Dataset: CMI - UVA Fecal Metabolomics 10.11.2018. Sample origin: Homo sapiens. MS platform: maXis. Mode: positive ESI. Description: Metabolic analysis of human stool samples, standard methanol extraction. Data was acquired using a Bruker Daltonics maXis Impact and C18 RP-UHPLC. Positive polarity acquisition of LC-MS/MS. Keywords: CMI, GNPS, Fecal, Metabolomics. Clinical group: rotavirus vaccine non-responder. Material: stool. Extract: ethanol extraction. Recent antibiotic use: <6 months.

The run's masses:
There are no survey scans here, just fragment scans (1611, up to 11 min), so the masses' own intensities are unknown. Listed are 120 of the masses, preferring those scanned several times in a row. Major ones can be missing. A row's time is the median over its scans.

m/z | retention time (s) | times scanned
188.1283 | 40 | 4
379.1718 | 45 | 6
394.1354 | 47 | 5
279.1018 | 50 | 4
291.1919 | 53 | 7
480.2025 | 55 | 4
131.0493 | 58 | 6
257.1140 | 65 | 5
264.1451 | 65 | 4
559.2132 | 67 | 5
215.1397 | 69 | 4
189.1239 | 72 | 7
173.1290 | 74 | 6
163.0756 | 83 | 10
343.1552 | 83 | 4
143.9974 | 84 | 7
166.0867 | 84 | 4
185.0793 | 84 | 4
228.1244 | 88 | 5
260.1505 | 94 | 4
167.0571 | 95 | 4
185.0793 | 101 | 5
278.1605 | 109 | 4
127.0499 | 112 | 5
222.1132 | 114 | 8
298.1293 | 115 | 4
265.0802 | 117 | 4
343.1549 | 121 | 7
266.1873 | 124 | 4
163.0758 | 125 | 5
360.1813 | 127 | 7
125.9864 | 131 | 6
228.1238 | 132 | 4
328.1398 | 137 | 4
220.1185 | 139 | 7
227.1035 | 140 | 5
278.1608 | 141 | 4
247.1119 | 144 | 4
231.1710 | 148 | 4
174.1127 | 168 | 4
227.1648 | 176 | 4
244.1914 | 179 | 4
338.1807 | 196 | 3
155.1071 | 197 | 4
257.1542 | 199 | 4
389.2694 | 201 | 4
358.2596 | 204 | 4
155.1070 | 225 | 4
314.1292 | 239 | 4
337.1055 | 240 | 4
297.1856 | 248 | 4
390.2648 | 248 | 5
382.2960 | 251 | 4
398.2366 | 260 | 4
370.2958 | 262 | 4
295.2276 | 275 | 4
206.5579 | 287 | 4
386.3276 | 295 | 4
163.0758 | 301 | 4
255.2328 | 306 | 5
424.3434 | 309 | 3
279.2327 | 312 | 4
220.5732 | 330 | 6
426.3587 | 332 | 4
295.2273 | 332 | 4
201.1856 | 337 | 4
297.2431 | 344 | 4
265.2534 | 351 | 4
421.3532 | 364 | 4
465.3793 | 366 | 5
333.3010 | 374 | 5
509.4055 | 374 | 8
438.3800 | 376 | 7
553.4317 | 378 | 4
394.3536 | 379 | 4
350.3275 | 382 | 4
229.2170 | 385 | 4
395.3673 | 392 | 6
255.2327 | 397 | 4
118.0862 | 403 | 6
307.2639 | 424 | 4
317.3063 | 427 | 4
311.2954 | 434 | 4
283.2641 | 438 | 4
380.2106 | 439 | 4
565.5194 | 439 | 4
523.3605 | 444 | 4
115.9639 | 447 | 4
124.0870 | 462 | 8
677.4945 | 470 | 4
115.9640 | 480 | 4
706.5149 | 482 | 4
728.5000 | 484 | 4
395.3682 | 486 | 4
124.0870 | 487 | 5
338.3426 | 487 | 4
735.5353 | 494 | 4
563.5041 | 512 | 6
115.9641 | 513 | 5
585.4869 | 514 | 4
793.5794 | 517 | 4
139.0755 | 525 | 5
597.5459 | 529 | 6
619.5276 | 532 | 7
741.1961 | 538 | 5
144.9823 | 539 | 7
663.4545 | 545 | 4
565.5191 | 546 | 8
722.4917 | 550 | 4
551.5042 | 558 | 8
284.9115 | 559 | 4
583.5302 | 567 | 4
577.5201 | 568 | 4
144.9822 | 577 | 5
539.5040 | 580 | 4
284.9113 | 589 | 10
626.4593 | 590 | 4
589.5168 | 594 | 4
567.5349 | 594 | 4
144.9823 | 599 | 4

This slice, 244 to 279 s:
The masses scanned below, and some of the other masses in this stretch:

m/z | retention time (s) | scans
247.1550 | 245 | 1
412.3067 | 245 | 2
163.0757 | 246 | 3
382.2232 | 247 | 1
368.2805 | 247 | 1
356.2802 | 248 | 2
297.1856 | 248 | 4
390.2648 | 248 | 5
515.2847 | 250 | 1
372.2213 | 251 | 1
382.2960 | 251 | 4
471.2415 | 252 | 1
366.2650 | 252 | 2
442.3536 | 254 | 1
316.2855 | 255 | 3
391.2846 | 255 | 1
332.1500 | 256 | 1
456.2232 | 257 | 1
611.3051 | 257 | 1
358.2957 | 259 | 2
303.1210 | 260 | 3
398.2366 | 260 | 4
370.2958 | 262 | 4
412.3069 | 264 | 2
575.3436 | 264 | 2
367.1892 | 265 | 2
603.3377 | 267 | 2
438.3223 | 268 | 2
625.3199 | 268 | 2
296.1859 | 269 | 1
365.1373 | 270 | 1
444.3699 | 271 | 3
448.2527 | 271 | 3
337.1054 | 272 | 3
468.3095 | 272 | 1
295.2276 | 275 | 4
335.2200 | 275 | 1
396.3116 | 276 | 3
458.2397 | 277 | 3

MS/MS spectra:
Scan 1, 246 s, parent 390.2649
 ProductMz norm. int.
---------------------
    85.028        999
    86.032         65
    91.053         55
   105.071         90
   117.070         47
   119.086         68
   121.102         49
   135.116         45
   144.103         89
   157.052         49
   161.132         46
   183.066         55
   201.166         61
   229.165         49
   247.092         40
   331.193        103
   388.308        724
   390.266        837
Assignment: Best ion formula, uncertain: C23H36NO4+. This scan alone may not settle the call. (p = 0.88).
Annotated peaks: 85.028 C4H5O2+; 91.053 C7H7+; 117.070 C9H9+; 119.086 C9H11+; 144.103 C7H14NO2+; 161.132 C12H17+; 183.066 C9H11O4+; 390.266 C23H36NO4+ precursor

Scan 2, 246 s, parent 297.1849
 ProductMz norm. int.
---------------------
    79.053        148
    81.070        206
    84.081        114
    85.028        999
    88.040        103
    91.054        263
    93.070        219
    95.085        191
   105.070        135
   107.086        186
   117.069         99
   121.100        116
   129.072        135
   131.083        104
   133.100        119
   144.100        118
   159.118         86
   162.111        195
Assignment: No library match. No confident formula. Fragments with one fitting formula: 159.118 C12H15+, 107.086 C8H11+, 105.070 C8H9+, 93.070 C7H9+, 91.054 C7H7+, 88.040 C3H6NO2+, 85.028 C4H5O2+, 84.081 C5H10N+, 81.070 C6H9+.

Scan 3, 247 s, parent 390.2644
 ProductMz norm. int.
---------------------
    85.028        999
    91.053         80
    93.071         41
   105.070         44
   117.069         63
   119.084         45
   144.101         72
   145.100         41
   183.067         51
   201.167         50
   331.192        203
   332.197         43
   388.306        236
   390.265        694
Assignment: The ion is C23H36NO4+. (p = 1.00). Class: Fatty Acyls.
Annotated peaks: 85.028 C4H5O2+; 105.070 C8H9+; 117.069 C9H9+; 144.101 C7H14NO2+; 331.192 C20H27O4+; 390.265 C23H36NO4+ precursor

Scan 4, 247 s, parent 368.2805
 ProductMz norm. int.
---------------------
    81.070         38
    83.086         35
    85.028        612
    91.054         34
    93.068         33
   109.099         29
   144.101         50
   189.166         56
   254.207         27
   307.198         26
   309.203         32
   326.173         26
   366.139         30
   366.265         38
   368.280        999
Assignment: The ion is C21H38NO4+. (p = 1.00). Class: Fatty Acyls.
Annotated peaks: 81.070 C6H9+; 83.086 C6H11+; 85.028 C4H5O2+; 91.054 C7H7+; 144.101 C7H14NO2+; 368.280 C21H38NO4+ precursor

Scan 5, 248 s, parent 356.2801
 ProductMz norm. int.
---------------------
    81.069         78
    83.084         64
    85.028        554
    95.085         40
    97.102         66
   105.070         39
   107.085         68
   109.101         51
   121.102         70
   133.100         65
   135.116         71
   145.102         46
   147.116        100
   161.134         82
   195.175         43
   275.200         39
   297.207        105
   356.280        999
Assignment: acylcarnitine; CAR 13:1; C20H37NO4; [M+H]+. The chain is known only by its carbons and double bonds.
Annotated peaks: 81.069 C6H9+; 85.028 C4H5O2+; 97.102 C7H13+; 105.070 C8H9+; 107.085 C8H11+; 109.101 C8H13+; 121.102 C9H13+; 135.116 C10H15+; 145.102 C11H13+; 147.116 C11H15+; 161.134 C12H17+; 195.175 C13H23O+; 275.200 C18H27O2+; 297.207 C17H29O4+; 356.280 C20H38NO4+ precursor

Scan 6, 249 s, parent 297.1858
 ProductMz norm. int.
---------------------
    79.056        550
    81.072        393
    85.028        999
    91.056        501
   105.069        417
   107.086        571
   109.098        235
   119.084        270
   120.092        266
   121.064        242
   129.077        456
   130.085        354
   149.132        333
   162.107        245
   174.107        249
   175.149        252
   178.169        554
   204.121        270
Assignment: Best ion formula, uncertain: C20H25O2+. Much of the strong signal is not assigned to this ion.

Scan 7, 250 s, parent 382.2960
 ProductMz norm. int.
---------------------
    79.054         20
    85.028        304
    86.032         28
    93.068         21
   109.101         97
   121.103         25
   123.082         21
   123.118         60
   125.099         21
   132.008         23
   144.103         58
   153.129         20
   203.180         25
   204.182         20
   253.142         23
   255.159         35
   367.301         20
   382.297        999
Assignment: The ion is C22H40NO4+. This scan alone may not settle the call. (p = 0.92).
Annotated peaks: 79.054 C6H7+; 85.028 C4H5O2+; 109.101 C8H13+; 123.118 C9H15+; 203.180 C15H23+; 255.159 C14H23O4+; 382.297 C22H40NO4+ precursor

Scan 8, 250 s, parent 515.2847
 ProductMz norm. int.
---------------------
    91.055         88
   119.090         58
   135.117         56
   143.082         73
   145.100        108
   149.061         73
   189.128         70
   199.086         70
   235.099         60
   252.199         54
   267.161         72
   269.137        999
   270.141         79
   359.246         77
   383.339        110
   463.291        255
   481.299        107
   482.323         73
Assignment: Best ion formula, uncertain: C24H44NaO10+. Another ion of the same compound would help confirm this. (p = 0.72).
Annotated peaks: 91.055 C7H7+; 135.117 C10H15+; 145.100 C11H13+; 189.128 C13H17O+; 269.137 C12H22NaO5+; 463.291 C23H43O9+

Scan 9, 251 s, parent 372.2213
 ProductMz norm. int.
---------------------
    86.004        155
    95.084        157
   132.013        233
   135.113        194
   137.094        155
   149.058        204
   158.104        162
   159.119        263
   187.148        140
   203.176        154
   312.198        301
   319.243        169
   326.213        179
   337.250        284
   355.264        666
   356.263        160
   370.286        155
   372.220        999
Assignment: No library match. No confident formula. Fragments with one fitting formula: 135.113 C5H15N2O2+.

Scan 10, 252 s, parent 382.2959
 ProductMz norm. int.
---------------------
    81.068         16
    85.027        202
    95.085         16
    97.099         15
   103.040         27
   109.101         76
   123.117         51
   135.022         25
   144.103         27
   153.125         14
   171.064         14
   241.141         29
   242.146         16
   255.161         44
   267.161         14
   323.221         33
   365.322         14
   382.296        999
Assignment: acylcarnitine; CAR 15:2; C22H39NO4; [M+H]+. The chain is known only by its carbons and double bonds.
Annotated peaks: 109.101 C8H13+; 123.117 C9H15+; 171.064 C8H11O4+; 323.221 C19H31O4+; 382.296 C22H40NO4+ precursor

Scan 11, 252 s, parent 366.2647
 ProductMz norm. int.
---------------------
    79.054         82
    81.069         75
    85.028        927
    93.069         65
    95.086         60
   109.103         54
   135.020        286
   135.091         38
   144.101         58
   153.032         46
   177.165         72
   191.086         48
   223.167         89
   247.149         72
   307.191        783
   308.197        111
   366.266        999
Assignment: Level 3: CAR 14:3 | C21H35NO4 | [M+H]+. Double-bond position and branching are not determined.
Annotated peaks: 79.054 C6H7+; 81.069 C6H9+; 85.028 C4H5O2+; 93.069 C7H9+; 95.086 C7H11+; 144.101 C7H14NO2+; 191.086 C15H11+; 307.191 C18H27O4+; 366.266 C21H36NO4+ precursor

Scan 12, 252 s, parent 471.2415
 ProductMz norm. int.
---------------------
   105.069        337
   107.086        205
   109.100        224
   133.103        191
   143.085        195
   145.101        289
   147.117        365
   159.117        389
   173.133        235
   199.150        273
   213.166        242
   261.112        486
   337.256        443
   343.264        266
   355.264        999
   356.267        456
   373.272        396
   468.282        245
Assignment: The ion is C24H39O7S+.

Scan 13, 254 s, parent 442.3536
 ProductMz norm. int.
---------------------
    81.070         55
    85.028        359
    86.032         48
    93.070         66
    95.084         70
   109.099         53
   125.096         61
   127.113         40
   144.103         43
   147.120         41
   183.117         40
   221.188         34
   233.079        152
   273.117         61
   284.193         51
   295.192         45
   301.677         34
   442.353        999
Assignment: acylcarnitine; CAR 18:1;O; C25H47NO5; [M+H]+.
Annotated peaks: 81.070 C6H9+; 85.028 C4H5O2+; 93.070 C7H9+; 125.096 C8H13O+; 144.103 C7H14NO2+; 183.117 C14H15+; 442.353 C25H48NO5+ precursor

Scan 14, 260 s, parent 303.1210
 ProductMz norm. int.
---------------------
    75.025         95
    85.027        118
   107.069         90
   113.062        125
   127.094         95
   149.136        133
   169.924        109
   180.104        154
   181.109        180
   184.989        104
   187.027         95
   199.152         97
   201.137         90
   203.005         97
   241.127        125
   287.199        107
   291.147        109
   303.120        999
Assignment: Best ion formula, uncertain: C15H20NaO5+. This scan alone may not settle the call.

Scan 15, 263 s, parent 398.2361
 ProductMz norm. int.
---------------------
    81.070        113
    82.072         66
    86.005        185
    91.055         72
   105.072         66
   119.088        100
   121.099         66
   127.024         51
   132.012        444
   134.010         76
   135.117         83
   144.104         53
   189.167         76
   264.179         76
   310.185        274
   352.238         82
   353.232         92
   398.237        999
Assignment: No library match. No confident formula. Fragments with one fitting formula: 135.117 C10H15+, 91.055 C7H7+, 81.070 C6H9+.

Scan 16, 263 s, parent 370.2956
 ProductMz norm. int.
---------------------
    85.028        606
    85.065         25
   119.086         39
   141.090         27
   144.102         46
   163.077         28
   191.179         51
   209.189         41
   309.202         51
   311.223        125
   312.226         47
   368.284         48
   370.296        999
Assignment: CAR 14:1, C21H39NO4, [M+H]+; acylcarnitine by its class-specific fragments. The chain is known only by its carbons and double bonds.
Annotated peaks: 85.028 C4H5O2+; 85.065 C5H9O+; 119.086 C9H11+; 144.102 C7H14NO2+; 191.179 C14H23+; 311.223 C18H31O4+; 370.296 C21H40NO4+ precursor

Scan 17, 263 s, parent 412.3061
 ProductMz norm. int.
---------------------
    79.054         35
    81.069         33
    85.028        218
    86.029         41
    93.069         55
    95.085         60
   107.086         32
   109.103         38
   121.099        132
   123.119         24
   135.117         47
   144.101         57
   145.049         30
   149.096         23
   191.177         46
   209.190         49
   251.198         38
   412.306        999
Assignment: CAR 16:2;O, C23H41NO5, [M+H]+; acylcarnitine by its class-specific fragments.
Annotated peaks: 79.054 C6H7+; 81.069 C6H9+; 85.028 C4H5O2+; 95.085 C7H11+; 107.086 C8H11+; 135.117 C10H15+; 149.096 C10H13O+; 209.190 C14H25O+; 412.306 C23H42NO5+ precursor

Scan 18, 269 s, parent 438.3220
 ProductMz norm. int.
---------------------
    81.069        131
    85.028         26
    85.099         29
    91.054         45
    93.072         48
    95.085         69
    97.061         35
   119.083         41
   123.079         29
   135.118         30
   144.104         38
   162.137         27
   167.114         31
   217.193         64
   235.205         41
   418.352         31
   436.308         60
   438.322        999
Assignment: Best ion formula, uncertain: C25H44NO5+.

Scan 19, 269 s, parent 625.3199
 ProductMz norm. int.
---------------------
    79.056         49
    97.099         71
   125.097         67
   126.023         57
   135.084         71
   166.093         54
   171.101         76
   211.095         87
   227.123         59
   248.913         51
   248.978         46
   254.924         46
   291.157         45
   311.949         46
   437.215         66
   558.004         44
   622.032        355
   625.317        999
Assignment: Best ion formula, uncertain: C30H50NaO12+. This scan alone may not settle the call.

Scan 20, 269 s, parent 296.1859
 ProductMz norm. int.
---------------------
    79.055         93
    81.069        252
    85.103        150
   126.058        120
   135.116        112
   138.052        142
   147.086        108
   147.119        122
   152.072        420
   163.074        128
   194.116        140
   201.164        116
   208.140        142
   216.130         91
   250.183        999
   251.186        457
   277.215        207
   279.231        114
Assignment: Best ion formula, uncertain: C16H26NO4+.

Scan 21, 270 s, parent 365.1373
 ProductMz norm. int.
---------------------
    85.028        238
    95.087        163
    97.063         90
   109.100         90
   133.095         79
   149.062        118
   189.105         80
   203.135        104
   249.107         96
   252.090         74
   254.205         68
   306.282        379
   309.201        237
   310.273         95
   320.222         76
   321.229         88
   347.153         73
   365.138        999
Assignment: Best ion formula, uncertain: C20H22NaO5+. This scan alone may not settle the call.

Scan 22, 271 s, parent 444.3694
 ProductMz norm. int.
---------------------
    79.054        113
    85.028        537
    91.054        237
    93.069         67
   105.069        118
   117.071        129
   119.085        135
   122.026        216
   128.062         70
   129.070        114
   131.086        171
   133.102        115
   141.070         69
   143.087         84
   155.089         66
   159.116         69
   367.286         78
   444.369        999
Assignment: Best ion formula, uncertain: C25H50NO5+. This scan alone may not settle the call. (p = 0.71).
Annotated peaks: 79.054 C6H7+; 85.028 C4H5O2+; 91.054 C7H7+; 119.085 C9H11+; 128.062 C10H8+•; 129.070 C10H9+; 131.086 C10H11+; 141.070 C11H9+; 159.116 C12H15+; 367.286 C22H39O4+; 444.369 C25H50NO5+ precursor

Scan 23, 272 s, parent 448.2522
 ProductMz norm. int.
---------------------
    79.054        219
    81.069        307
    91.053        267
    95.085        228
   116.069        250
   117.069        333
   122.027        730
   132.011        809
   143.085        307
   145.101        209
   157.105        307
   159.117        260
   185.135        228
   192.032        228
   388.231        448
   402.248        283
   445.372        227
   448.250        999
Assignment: Best ion formula, uncertain: C25H38NO4S+. (p = 0.72).
Annotated peaks: 79.054 C6H7+; 81.069 C6H9+; 95.085 C7H11+; 117.069 C9H9+; 122.027 C3H8NO2S+; 132.011 C4H6NO2S+; 143.085 C11H11+; 145.101 C11H13+; 157.105 C9H17S+; 159.117 C12H15+; 192.032 C6H10NO4S+; 388.231 C23H34NO2S+; 402.248 C24H36NO2S+; 448.250 C25H38NO4S+ precursor

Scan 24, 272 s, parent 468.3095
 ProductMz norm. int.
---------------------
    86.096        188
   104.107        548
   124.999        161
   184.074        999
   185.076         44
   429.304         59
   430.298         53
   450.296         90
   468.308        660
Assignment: lysophosphatidylcholine; LPC 14:0; C22H46NO7P; [M+H]+. Branching and the place of the chain on the backbone are not determined.
Annotated peaks: 86.096 C5H12N+; 104.107 C5H14NO+; 124.999 C2H6O4P+; 184.074 C5H15NO4P+; 468.308 C22H47NO7P+ precursor

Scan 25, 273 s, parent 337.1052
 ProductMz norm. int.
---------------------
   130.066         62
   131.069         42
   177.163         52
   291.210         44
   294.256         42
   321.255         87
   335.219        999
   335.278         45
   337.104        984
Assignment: Best ion formula, uncertain: C18H18NaO5+. This scan alone may not settle the call.

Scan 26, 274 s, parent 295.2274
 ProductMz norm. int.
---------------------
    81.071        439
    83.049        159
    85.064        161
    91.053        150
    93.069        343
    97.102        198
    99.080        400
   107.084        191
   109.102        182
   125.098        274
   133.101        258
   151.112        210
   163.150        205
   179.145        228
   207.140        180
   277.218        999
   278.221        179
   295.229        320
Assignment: The ion is C18H31O3+.

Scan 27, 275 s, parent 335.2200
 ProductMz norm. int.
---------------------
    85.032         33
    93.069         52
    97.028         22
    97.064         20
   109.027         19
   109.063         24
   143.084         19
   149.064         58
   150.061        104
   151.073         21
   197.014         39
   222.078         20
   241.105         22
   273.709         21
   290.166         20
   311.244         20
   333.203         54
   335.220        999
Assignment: Best ion formula, uncertain: C18H32NaO4+.

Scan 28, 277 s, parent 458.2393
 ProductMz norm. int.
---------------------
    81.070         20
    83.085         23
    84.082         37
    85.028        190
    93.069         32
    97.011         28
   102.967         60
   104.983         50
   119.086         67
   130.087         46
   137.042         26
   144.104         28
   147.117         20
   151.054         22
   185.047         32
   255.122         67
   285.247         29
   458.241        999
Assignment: Best ion formula, uncertain: C22H36NO9+. (p = 0.53).
Annotated peaks: 81.070 C6H9+; 83.085 C6H11+; 84.082 C5H10N+; 85.028 C4H5O2+; 104.983 C2HO5+; 119.086 C9H11+; 130.087 C6H12NO2+; 147.117 C11H15+; 151.054 C12H7+; 185.047 C11H7NO2+•; 255.122 C13H19O5+; 285.247 C20H31N+•; 458.241 C22H36NO9+ precursor

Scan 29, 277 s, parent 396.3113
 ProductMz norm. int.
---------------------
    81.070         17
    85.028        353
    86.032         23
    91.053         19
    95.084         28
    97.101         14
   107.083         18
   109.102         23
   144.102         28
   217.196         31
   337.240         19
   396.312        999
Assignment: The ion is C23H42NO4+. (p = 1.00). Class: Fatty Acyls.
Annotated peaks: 81.070 C6H9+; 85.028 C4H5O2+; 97.101 C7H13+; 109.102 C8H13+; 144.102 C7H14NO2+; 396.312 C23H42NO4+ precursor

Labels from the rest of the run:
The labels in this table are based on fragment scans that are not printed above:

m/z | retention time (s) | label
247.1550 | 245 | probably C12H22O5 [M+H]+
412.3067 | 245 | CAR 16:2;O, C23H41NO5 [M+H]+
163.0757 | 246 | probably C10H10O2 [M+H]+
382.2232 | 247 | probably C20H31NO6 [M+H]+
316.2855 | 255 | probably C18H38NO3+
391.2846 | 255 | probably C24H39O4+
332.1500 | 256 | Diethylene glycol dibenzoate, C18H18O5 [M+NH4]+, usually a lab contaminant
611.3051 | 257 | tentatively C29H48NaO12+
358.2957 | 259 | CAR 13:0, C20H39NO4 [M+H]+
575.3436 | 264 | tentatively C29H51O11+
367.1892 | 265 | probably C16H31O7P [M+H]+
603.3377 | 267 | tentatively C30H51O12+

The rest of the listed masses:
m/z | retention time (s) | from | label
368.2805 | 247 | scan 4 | C21H38NO4+
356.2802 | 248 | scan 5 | CAR 13:1, C20H37NO4 [M+H]+
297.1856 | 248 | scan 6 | tentatively C20H25O2+ (the spectrum may be mixed)
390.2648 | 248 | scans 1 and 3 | tentatively C23H36NO4+
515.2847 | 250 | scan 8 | tentatively C24H44NaO10+
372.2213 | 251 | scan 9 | unknown
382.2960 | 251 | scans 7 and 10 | CAR 15:2, C22H39NO4 [M+H]+
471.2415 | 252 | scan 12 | probably C24H39O7S+
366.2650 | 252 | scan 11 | CAR 14:3, C21H35NO4 [M+H]+
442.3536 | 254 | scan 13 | CAR 18:1;O, C25H47NO5 [M+H]+
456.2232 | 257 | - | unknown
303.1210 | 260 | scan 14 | tentatively C15H20NaO5+
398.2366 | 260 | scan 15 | unknown
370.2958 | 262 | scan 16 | CAR 14:1, C21H39NO4 [M+H]+
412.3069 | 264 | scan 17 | CAR 16:2;O, C23H41NO5 [M+H]+
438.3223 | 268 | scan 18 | tentatively C25H44NO5+
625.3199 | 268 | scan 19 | tentatively C30H50NaO12+
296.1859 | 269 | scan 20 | tentatively C16H26NO4+
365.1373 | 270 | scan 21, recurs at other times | tentatively C20H22NaO5+ (perhaps background, or a peak's tail)
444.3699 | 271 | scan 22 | tentatively C25H50NO5+
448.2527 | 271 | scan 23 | tentatively C25H38NO4S+
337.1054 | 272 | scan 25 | tentatively C18H18NaO5+
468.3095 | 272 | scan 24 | LPC 14:0, C22H46NO7P [M+H]+
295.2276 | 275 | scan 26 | probably C18H31O3+
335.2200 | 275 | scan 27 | tentatively C18H32NaO4+
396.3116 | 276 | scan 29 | C23H42NO4+
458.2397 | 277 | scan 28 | tentatively C22H36NO9+